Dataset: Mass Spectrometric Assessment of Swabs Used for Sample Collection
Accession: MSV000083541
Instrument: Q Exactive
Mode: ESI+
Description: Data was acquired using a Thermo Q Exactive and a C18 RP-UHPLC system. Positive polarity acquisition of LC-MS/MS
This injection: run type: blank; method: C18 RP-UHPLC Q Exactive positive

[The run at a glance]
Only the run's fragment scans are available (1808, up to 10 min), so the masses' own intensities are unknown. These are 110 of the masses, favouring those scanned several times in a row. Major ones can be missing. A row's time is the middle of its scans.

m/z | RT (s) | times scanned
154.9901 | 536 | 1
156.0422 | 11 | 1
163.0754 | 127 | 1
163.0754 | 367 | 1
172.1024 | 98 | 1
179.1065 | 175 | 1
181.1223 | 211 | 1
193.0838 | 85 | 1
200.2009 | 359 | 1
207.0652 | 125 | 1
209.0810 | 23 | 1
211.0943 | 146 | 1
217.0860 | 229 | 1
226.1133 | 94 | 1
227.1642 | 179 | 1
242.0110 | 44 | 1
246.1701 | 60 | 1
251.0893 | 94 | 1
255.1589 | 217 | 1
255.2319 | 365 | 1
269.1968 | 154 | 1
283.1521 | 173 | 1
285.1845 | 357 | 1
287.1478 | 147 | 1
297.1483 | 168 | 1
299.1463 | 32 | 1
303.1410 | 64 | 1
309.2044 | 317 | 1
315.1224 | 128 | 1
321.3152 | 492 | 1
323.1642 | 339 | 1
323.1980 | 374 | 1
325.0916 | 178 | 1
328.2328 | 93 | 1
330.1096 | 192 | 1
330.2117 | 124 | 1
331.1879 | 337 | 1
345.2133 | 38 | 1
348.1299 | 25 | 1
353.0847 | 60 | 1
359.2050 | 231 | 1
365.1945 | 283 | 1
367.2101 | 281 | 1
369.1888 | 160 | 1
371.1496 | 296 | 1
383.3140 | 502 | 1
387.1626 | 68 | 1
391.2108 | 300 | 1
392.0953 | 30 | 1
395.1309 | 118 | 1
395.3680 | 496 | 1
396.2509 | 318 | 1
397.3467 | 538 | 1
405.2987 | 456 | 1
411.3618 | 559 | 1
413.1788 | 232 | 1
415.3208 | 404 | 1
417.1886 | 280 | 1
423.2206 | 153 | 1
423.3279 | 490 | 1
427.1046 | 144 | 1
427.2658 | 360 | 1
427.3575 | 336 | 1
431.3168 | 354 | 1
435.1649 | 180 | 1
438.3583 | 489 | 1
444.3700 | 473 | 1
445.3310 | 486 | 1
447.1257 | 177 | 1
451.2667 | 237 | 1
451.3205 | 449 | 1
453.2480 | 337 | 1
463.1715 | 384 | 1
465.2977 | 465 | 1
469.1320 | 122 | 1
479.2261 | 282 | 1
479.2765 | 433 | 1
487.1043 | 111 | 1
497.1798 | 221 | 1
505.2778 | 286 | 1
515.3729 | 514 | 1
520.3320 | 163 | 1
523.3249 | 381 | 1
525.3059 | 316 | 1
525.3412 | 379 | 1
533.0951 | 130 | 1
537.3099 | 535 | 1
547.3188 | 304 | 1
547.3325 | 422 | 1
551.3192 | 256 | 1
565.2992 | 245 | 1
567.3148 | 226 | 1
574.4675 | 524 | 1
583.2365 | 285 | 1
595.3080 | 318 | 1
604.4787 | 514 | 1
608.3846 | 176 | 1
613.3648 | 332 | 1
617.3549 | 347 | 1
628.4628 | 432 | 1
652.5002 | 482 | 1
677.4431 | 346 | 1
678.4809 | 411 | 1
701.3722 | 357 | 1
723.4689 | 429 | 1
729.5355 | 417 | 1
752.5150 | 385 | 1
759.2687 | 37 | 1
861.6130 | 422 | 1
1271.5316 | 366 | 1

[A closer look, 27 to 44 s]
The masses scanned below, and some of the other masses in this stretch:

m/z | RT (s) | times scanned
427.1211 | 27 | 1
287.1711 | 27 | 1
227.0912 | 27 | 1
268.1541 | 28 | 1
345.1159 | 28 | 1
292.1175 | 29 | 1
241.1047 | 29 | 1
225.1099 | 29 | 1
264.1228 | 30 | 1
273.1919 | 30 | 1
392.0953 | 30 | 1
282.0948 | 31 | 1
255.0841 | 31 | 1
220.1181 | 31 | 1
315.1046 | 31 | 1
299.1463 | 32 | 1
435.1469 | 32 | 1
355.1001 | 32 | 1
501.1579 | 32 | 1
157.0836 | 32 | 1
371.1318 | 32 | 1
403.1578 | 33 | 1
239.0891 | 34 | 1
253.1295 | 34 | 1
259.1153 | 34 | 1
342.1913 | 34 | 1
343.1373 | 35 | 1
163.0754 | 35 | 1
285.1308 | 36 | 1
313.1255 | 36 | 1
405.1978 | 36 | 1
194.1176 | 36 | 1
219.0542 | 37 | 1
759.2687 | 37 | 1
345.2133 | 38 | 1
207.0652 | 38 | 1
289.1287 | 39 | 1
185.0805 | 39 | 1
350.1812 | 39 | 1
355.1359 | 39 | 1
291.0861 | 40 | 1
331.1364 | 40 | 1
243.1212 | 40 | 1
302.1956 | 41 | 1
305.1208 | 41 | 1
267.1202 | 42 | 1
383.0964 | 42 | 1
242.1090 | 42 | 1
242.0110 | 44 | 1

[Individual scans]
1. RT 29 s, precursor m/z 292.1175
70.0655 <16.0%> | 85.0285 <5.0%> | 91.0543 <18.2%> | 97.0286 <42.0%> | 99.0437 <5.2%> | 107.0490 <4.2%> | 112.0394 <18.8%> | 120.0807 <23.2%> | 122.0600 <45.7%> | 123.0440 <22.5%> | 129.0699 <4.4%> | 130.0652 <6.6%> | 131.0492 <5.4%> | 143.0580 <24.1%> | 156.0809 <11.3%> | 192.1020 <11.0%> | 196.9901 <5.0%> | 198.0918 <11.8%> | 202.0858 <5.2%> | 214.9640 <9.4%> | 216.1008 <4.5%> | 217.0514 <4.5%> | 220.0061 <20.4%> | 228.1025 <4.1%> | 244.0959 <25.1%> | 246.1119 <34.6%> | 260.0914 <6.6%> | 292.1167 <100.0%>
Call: Composition C15H18NO5+; not identified further. Estimated probability 0.99.
Annotated peaks: 70.0655 C4H8N+; 85.0285 C4H5O2+; 91.0543 C7H7+; 97.0286 C5H5O2+; 99.0437 C5H7O2+; 107.0490 C7H7O+; 112.0394 C5H6NO2+; 120.0807 C8H10N+; 122.0600 C7H8NO+; 123.0440 C7H7O2+; 129.0699 C10H9+; 130.0652 C9H8N+; 131.0492 C9H7O+; 156.0809 C11H10N+; 192.1020 C11H14NO2+; 198.0918 C13H12NO+ (C2H6O4 lost); 202.0858 C12H12NO2+ (C3H6O3 lost); 228.1025 C14H14NO2+ (CH2O2 + H2O lost); 246.1119 C14H16NO3+ (CH2O2 lost); 260.0914 C14H14NO4+ (CH4O lost); 292.1167 C15H18NO5+ precursor

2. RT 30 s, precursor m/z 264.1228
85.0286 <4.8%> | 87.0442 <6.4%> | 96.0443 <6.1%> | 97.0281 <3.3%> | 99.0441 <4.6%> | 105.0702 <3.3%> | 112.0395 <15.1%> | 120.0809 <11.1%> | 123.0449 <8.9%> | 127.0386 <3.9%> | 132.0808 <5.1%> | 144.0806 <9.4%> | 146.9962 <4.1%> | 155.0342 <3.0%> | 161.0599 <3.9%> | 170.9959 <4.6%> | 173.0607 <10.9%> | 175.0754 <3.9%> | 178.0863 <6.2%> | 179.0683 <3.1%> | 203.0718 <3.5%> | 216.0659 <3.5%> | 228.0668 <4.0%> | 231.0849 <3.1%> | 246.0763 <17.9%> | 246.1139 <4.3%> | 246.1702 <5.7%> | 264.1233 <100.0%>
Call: Ion C14H18NO4+, likely [M+H]+ of C14H17NO4; structure open. Estimated probability 0.77.
Annotated peaks: 85.0286 C4H5O2+; 87.0442 C4H7O2+; 96.0443 C5H6NO+; 97.0281 C5H5O2+; 99.0441 C5H7O2+; 105.0702 C8H9+; 112.0395 C5H6NO2+; 120.0809 C8H10N+; 123.0449 C7H7O2+; 127.0386 C6H7O3+; 132.0808 C9H10N+; 144.0806 C10H10N+; 155.0342 C7H7O4+; 161.0599 C10H9O2+; 173.0607 C11H9O2+ (C3H9NO2 lost); 175.0754 C11H11O2+ (C3H7NO2 lost); 178.0863 C10H12NO2+ (C4H6O2 lost); 216.0659 C12H10NO3+; 264.1233 C14H18NO4+ precursor

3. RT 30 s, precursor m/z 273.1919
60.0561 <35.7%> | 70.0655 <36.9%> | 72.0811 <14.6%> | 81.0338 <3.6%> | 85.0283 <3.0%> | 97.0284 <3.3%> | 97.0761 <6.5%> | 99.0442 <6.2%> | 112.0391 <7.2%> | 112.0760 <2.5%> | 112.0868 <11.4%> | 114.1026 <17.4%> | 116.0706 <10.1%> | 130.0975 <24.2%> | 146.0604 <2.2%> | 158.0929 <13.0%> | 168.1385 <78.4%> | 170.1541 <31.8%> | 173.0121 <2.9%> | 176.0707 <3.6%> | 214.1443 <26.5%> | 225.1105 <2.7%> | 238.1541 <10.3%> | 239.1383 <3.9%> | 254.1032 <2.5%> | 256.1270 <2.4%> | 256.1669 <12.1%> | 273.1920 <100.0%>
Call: Ion C12H25N4O3+, likely [M+H]+ of C12H24N4O3; structure open. Estimated probability 0.96.
Annotated peaks: 70.0655 C4H8N+; 72.0811 C4H10N+; 81.0338 C5H5O+; 97.0284 C5H5O2+; 97.0761 C5H9N2+; 99.0442 C5H7O2+; 112.0391 C5H6NO2+; 112.0868 C5H10N3+; 114.1026 C5H12N3+; 116.0706 C5H10NO2+; 130.0975 C5H12N3O+; 158.0929 C6H12N3O2+; 168.1385 C10H18NO+; 170.1541 C10H20NO+; 214.1443 C11H20NO3+ (CH5N3 lost); 273.1920 C12H25N4O3+ precursor

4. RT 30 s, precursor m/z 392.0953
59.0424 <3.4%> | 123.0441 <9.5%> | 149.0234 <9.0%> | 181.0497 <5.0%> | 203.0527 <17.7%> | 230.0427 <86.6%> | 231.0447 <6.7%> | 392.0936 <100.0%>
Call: Ion C16H19NNaO9+, likely [M+Na]+ of C16H19NO9; structure open. Estimated probability 0.96.
Annotated peaks: 123.0441 C7H7O2+; 149.0234 C8H5O3+; 181.0497 C9H9O4+; 203.0527 C6H12NaO6+; 230.0427 C10H9NNaO4+; 392.0936 C16H19NNaO9+ precursor
Possible structures for C16H19NO9 [M+Na]+ (probability): O=C(O)CC1(OC2OC(CO)C(O)C(O)C2O)C(=O)Nc2ccccc21 (0.16); not listed (0.84)

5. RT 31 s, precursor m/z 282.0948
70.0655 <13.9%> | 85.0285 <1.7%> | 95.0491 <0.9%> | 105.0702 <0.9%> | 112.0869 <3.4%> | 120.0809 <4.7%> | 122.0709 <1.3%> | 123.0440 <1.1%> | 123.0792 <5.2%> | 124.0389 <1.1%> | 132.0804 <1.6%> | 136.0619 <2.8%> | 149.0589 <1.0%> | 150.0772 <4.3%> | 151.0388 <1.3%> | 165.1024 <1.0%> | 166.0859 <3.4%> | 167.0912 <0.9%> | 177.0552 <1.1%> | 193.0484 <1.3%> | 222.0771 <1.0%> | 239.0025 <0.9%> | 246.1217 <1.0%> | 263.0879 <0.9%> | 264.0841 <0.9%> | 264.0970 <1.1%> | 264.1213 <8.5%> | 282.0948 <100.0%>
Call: Fragments with one fitting formula: 136.0619 C5H6N5+, 132.0804 C9H10N+, 123.0440 C7H7O2+, 122.0709 C6H8N3+, 120.0809 C8H10N+, 112.0869 C5H10N3+, 105.0702 C8H9+, 95.0491 C6H7O+, 85.0285 C4H5O2+, 70.0655 C4H8N+.

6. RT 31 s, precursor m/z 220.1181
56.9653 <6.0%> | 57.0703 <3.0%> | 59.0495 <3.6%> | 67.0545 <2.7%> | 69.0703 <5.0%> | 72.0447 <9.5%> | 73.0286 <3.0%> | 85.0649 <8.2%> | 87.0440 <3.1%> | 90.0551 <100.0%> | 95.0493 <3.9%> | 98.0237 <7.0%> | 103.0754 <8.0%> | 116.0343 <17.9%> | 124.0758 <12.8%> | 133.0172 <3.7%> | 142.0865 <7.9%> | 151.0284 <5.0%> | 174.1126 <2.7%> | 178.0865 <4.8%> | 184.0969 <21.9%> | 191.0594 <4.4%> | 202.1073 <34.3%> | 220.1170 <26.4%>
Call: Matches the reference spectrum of pantothenic acid. Formula C9H17NO5, ion [M+H]+, structure CC(C)(CO)C(O)C(=O)NCCC(=O)O.
Annotated peaks: 57.0703 C4H9+; 59.0495 C3H7O+; 67.0545 C5H7+; 69.0703 C5H9+; 72.0447 C3H6NO+; 73.0286 C3H5O2+; 85.0649 C5H9O+; 90.0551 C3H8NO2+; 95.0493 C6H7O+; 98.0237 C4H4NO2+; 103.0754 C5H11O2+ (piece *C(O)C(C)(C)CO); 116.0343 C4H6NO3+ (piece *C(=O)NCCC(=O)O); 124.0758 C7H10NO+; 142.0865 C7H12NO2+ (C2H6O3 lost); 174.1126 C8H16NO3+ (CH2O2 lost); 184.0969 C9H14NO3+ (2 H2O lost); 202.1073 C9H16NO4+ (H2O lost); 220.1170 C9H18NO5+ precursor

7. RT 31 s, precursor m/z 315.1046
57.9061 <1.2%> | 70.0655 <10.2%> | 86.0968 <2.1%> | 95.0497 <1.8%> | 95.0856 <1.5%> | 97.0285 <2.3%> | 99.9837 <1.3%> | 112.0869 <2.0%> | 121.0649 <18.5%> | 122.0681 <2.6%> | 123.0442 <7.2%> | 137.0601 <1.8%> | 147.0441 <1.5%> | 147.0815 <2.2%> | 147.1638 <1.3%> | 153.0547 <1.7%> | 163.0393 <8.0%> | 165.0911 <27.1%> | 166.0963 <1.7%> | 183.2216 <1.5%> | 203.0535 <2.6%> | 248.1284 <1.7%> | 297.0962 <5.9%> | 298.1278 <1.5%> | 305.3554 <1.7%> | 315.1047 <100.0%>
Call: Best formula C10H14N6O6 as [M+H]+; not identified further.
Annotated peaks: 70.0655 C4H8N+; 86.0968 C5H12N+; 95.0497 C6H7O+; 97.0285 C5H5O2+; 112.0869 C5H10N3+; 315.1047 C10H15N6O6+ precursor

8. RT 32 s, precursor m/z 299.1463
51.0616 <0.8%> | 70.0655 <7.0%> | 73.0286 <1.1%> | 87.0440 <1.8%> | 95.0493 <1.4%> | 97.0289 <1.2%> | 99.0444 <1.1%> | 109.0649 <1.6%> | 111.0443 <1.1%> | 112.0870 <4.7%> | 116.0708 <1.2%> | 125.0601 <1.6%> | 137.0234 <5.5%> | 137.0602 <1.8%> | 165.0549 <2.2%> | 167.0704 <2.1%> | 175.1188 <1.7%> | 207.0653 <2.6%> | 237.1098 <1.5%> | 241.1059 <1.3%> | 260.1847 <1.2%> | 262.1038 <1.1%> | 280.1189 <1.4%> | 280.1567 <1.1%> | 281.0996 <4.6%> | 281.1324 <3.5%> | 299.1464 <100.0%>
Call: Fragments with one fitting formula: 116.0708 C5H10NO2+, 112.0870 C5H10N3+, 109.0649 C7H9O+, 99.0444 C5H7O2+, 97.0289 C5H5O2+, 95.0493 C6H7O+, 87.0440 C4H7O2+, 73.0286 C3H5O2+, 70.0655 C4H8N+.

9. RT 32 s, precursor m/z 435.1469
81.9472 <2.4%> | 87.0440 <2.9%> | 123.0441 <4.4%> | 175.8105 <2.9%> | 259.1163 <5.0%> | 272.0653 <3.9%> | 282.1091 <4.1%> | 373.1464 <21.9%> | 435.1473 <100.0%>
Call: Best ion formula, uncertain: C16H28NaO12+. Estimated probability 0.51.
Annotated peaks: 87.0440 C4H7O2+; 123.0441 C7H7O2+; 259.1163 C10H20NaO6+; 282.1091 C14H18O6+•; 373.1464 C15H26NaO9+ (CH2O3 lost); 435.1473 C16H28NaO12+ precursor

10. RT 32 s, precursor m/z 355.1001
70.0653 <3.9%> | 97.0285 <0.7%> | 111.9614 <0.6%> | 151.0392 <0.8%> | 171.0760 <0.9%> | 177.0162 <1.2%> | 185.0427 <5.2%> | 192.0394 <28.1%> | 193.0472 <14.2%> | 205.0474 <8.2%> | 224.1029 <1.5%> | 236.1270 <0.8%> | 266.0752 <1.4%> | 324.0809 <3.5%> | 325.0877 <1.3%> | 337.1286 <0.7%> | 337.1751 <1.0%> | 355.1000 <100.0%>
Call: Precursor loses C6H10O5 to 193.0472. Fragments with one fitting formula: 70.0653 C4H8N+.

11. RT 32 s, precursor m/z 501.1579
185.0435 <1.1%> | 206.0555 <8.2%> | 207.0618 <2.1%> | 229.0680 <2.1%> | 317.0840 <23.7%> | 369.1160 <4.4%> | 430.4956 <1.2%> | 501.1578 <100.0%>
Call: Tentatively COc1cc(OC)c(OC2OC(COC3OCC(O)(CO)C3O)C(O)C(O)C2O)c(OC)c1 or a related isomer (C20H30O13, [M+Na]+). Estimated probability 0.50.
Annotated peaks: 206.0555 C9H11NaO4+•; 229.0680 C8H14NaO6+; 317.0840 C11H18NaO9+; 369.1160 C15H22NaO9+; 501.1578 C20H30NaO13+ precursor

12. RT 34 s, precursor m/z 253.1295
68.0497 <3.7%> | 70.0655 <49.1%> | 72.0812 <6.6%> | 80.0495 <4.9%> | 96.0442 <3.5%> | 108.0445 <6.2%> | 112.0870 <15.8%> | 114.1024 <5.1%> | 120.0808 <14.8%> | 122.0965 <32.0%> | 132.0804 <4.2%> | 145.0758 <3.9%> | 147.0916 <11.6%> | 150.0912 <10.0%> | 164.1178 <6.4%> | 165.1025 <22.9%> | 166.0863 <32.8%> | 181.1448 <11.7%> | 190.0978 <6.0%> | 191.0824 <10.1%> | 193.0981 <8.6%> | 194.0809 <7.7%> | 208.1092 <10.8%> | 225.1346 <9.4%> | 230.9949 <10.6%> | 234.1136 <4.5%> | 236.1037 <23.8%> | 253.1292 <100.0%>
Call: Ion C11H17N4O3+, likely [M+H]+ of C11H16N4O3; structure open. Estimated probability 0.73.
Annotated peaks: 68.0497 C4H6N+; 70.0655 C4H8N+; 72.0812 C4H10N+; 80.0495 C5H6N+; 96.0442 C5H6NO+; 108.0445 C6H6NO+; 112.0870 C5H10N3+; 114.1024 C5H12N3+; 120.0808 C8H10N+; 122.0965 C8H12N+; 132.0804 C9H10N+; 145.0758 C9H9N2+; 147.0916 C9H11N2+; 150.0912 C9H12NO+; 164.1178 C9H14N3+ (C2H3NO3 lost); 165.1025 C9H13N2O+ (C2H4N2O2 lost); 166.0863 C9H12NO2+ (C2H5N3O lost); 181.1448 C9H17N4+ (C2O3 lost); 190.0978 C10H12N3O+ (CH5NO2 lost); 191.0824 C10H11N2O2+ (CH6N2O lost); 193.0981 C10H13N2O2+ (CH4N2O lost); 194.0809 C10H12NO3+ (CH5N3 lost); 208.1092 C10H14N3O2+ (CH3NO lost); 225.1346 C10H17N4O2+ (CO lost); 236.1037 C11H14N3O3+ (NH3 lost); 253.1292 C11H17N4O3+ precursor

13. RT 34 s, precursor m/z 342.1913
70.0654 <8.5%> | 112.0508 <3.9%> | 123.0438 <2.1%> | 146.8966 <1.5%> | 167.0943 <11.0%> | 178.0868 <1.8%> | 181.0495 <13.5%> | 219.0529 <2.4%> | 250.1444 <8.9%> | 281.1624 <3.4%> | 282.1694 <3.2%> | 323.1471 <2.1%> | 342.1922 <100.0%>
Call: Tentative formulas, best first: C17H28NO6+ 0.67. If C17H28NO6+: peaks explained: 282.1694 C15H24NO4+, 250.1444 C14H20NO3+, 181.0495 C9H9O4+, 178.0868 C10H12NO2+, 123.0438 C7H7O2+.

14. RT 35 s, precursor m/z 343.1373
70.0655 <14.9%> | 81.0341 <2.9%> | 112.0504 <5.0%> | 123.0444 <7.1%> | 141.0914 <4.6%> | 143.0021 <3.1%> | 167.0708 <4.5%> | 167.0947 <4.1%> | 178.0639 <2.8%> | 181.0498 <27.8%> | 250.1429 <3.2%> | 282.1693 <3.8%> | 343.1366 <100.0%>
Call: Fragments with one fitting formula: 167.0708 C9H11O3+, 141.0914 C8H13O2+, 123.0444 C7H7O2+, 112.0504 C4H6N3O+, 81.0341 C5H5O+, 70.0655 C4H8N+.

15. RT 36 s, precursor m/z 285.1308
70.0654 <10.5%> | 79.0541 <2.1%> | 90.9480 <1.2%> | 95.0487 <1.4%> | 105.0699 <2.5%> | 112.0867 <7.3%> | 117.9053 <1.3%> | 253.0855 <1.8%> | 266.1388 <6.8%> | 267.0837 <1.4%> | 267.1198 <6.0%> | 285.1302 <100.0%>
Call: Precursor loses H2O to 267.1198. Fragments with one fitting formula: 112.0867 C5H10N3+, 105.0699 C8H9+, 79.0541 C6H7+, 70.0654 C4H8N+.

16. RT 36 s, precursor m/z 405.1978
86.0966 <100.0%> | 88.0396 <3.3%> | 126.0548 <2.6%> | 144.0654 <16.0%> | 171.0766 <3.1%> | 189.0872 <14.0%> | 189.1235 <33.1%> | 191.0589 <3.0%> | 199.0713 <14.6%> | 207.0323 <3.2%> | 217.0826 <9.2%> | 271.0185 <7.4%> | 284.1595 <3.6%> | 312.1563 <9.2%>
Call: Ion C16H29N4O8+, likely [M+H]+ of C16H28N4O8; structure open. Estimated probability 0.98.
Annotated peaks: 86.0966 C5H12N+; 144.0654 C6H10NO3+; 189.0872 C7H13N2O4+; 189.1235 C8H17N2O3+; 199.0713 C8H11N2O4+; 217.0826 C8H13N2O5+; 312.1563 C14H22N3O5+ (C2H7NO3 lost)
Possible structures for C16H28N4O8 [M+H]+ (probability): CC(C)CC(NC(=O)C(NC(=O)C(N)CC(=O)O)C(C)O)C(=O)NCC(=O)O (in silico) (0.14); CCC(C)C(NC(=O)C(NC(=O)C(N)CC(=O)O)C(C)O)C(=O)NCC(=O)O (in silico) (0.04); not listed (0.82)

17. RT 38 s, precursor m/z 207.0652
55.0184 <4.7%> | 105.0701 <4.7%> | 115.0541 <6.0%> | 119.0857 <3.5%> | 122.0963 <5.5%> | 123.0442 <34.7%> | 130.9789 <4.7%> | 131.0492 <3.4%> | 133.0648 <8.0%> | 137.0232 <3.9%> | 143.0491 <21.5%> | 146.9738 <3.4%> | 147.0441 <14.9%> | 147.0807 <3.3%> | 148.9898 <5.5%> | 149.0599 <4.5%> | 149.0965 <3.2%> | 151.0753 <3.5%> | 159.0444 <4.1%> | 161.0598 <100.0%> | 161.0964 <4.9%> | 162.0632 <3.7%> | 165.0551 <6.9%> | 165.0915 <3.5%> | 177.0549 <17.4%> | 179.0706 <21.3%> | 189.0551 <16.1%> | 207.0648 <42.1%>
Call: Composition C11H11O4+; not identified further. Estimated probability 1.00.
Annotated peaks: 55.0184 C3H3O+; 105.0701 C8H9+; 115.0541 C9H7+ (C2H4O4 lost); 123.0442 C7H7O2+ (C4H4O2 lost); 133.0648 C9H9O+ (C2H2O3 lost); 143.0491 C10H7O+ (CH2O2 + H2O lost); 147.0441 C9H7O2+ (C2H4O2 lost); 149.0599 C9H9O2+ (C2H2O2 lost); 159.0444 C10H7O2+ (CH4O2 lost); 161.0598 C10H9O2+ (CH2O2 lost); 165.0551 C9H9O3+ (C2H2O lost); 177.0549 C10H9O3+ (CH2O lost); 179.0706 C10H11O3+ (CO lost); 189.0551 C11H9O3+ (H2O lost); 207.0648 C11H11O4+ precursor

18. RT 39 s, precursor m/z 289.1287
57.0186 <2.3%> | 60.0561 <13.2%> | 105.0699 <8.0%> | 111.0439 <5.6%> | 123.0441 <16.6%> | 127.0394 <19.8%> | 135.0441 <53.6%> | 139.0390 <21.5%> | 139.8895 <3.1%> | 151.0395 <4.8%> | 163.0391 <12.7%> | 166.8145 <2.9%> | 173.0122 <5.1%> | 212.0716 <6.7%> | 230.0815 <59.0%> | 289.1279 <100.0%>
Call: Fragments with one fitting formula: 139.0390 C7H7O3+, 127.0394 C6H7O3+, 123.0441 C7H7O2+, 111.0439 C6H7O2+, 105.0699 C8H9+. Tentative formulas, best first: C14H17N4O3+ 0.33.

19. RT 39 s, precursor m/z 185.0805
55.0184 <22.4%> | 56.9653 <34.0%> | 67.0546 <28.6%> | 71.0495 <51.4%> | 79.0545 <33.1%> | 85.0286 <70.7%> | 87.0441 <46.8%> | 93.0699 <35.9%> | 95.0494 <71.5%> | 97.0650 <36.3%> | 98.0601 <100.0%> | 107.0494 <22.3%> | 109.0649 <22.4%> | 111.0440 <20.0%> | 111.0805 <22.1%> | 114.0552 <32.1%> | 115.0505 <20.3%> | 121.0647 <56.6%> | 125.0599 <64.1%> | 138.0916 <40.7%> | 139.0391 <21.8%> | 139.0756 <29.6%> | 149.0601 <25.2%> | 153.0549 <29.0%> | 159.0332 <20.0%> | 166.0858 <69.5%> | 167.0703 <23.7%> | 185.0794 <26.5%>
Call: Best ion formula, uncertain: C9H13O4+. Estimated probability 0.78.
Annotated peaks: 55.0184 C3H3O+; 67.0546 C5H7+; 71.0495 C4H7O+; 79.0545 C6H7+; 85.0286 C4H5O2+; 87.0441 C4H7O2+ (C5H6O2 lost); 93.0699 C7H9+ (C2H4O4 lost); 95.0494 C6H7O+ (C3H6O3 lost); 97.0650 C6H9O+ (C3H4O3 lost); 107.0494 C7H7O+ (C2H6O3 lost); 109.0649 C7H9O+ (C2H4O3 lost); 111.0440 C6H7O2+ (C3H6O2 lost); 111.0805 C7H11O+ (C2H2O3 lost); 121.0647 C8H9O+ (CH2O2 + H2O lost); 125.0599 C7H9O2+ (C2H4O2 lost); 139.0391 C7H7O3+ (C2H6O lost); 139.0756 C8H11O2+ (CH2O2 lost); 149.0601 C9H9O2+ (2 H2O lost); 153.0549 C8H9O3+ (CH4O lost); 167.0703 C9H11O3+ (H2O lost); 185.0794 C9H13O4+ precursor

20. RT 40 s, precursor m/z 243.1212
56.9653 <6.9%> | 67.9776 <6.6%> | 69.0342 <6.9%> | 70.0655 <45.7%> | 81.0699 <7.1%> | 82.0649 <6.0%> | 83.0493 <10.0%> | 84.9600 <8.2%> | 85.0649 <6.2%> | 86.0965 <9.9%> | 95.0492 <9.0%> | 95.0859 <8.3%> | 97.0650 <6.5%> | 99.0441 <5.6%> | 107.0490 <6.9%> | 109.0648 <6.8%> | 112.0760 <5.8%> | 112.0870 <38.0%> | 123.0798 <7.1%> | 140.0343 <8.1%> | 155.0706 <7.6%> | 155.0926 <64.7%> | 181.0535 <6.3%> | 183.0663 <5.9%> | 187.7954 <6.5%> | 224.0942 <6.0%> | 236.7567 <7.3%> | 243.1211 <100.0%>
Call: Fragments with one fitting formula: 155.0926 C6H11N4O+, 155.0706 C8H11O3+, 112.0870 C5H10N3+, 112.0760 C6H10NO+, 109.0648 C7H9O+, 107.0490 C7H7O+, 99.0441 C5H7O2+, 97.0650 C6H9O+, 95.0859 C7H11+, 95.0492 C6H7O+, 86.0965 C5H12N+, 85.0649 C5H9O+, 83.0493 C5H7O+, 82.0649 C5H8N+, 81.0699 C6H9+, 70.0655 C4H8N+.

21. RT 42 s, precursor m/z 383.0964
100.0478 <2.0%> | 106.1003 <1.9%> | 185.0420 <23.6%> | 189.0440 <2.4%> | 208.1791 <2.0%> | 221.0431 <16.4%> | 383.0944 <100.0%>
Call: Ion C15H20NaO10+, likely [M+Na]+ of C15H20O10; structure open. Estimated probability 0.98.
Annotated peaks: 185.0420 C6H10NaO5+; 221.0431 C9H10NaO5+; 383.0944 C15H20NaO10+ precursor
Possible structures for C15H20O10 [M+Na]+ (probability): Glucosyringic acid, COc1cc(C(=O)O)cc(OC)c1OC1OC(CO)C(O)C(O)C1O (0.14); Benzoic acid + 1O, 2MeO, O-Hex, COc1cc(C(=O)OC2OC(CO)C(O)C(O)C2O)cc(OC)c1O (0.08); COc1cc(C(=O)OC2OC(CO)C(O)C(O)C2O)cc(O)c1OC (0.03); not listed (0.75)

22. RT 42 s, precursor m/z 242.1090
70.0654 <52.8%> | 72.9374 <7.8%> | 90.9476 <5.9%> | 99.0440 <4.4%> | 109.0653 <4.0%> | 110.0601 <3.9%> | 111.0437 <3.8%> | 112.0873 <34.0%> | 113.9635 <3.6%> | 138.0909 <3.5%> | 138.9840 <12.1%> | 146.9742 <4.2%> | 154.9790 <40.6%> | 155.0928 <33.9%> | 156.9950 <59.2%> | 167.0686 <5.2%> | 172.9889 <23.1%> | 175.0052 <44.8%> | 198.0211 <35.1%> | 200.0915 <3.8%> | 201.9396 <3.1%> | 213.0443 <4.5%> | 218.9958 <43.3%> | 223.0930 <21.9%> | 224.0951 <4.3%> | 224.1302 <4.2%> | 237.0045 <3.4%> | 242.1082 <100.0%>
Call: Fragments with one fitting formula: 155.0928 C6H11N4O+, 112.0873 C5H10N3+.

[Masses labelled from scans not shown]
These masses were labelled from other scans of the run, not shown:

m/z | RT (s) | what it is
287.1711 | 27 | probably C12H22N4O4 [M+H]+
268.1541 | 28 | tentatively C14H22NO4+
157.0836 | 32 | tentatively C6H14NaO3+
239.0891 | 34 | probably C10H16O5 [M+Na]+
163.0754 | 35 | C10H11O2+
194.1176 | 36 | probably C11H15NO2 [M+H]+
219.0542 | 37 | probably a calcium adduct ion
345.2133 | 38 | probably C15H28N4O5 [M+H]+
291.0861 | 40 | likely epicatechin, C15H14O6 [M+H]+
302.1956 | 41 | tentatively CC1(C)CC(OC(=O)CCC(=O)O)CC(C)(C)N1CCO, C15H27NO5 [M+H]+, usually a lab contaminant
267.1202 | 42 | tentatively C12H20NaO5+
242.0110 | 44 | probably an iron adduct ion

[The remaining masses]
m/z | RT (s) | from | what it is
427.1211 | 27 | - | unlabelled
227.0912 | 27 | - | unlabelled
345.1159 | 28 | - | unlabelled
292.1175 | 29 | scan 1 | C15H18NO5+
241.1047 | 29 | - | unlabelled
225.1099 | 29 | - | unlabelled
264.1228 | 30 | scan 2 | probably C14H17NO4 [M+H]+
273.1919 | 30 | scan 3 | probably C12H24N4O3 [M+H]+
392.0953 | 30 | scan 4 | probably C16H19NO9 [M+Na]+
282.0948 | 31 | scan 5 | unlabelled
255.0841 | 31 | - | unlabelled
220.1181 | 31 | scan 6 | putatively pantothenic acid, C9H17NO5 [M+H]+
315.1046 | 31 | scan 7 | probably C10H14N6O6 [M+H]+
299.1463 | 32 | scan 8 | unlabelled
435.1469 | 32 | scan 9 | tentatively C16H28NaO12+
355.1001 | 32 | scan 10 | unlabelled
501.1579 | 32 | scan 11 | tentatively COc1cc(OC)c(OC2OC(COC3OCC(O)(CO)C3O)C(O)C(O)C2O)c(OC)c1 or an isomer, C20H30O13 [M+Na]+
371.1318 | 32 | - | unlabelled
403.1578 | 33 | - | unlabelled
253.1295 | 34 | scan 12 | probably C11H16N4O3 [M+H]+
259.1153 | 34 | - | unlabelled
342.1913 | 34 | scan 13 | unlabelled
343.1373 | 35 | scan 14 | unlabelled
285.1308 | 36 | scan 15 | unlabelled
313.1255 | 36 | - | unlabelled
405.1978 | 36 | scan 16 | probably C16H28N4O8 [M+H]+
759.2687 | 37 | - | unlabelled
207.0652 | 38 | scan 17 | C11H11O4+
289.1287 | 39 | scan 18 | unlabelled
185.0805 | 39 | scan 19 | tentatively C9H13O4+
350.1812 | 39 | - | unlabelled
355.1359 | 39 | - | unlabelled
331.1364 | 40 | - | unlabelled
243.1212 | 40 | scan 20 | unlabelled
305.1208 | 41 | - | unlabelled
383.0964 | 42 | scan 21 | probably C15H20O10 [M+Na]+
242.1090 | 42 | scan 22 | unlabelled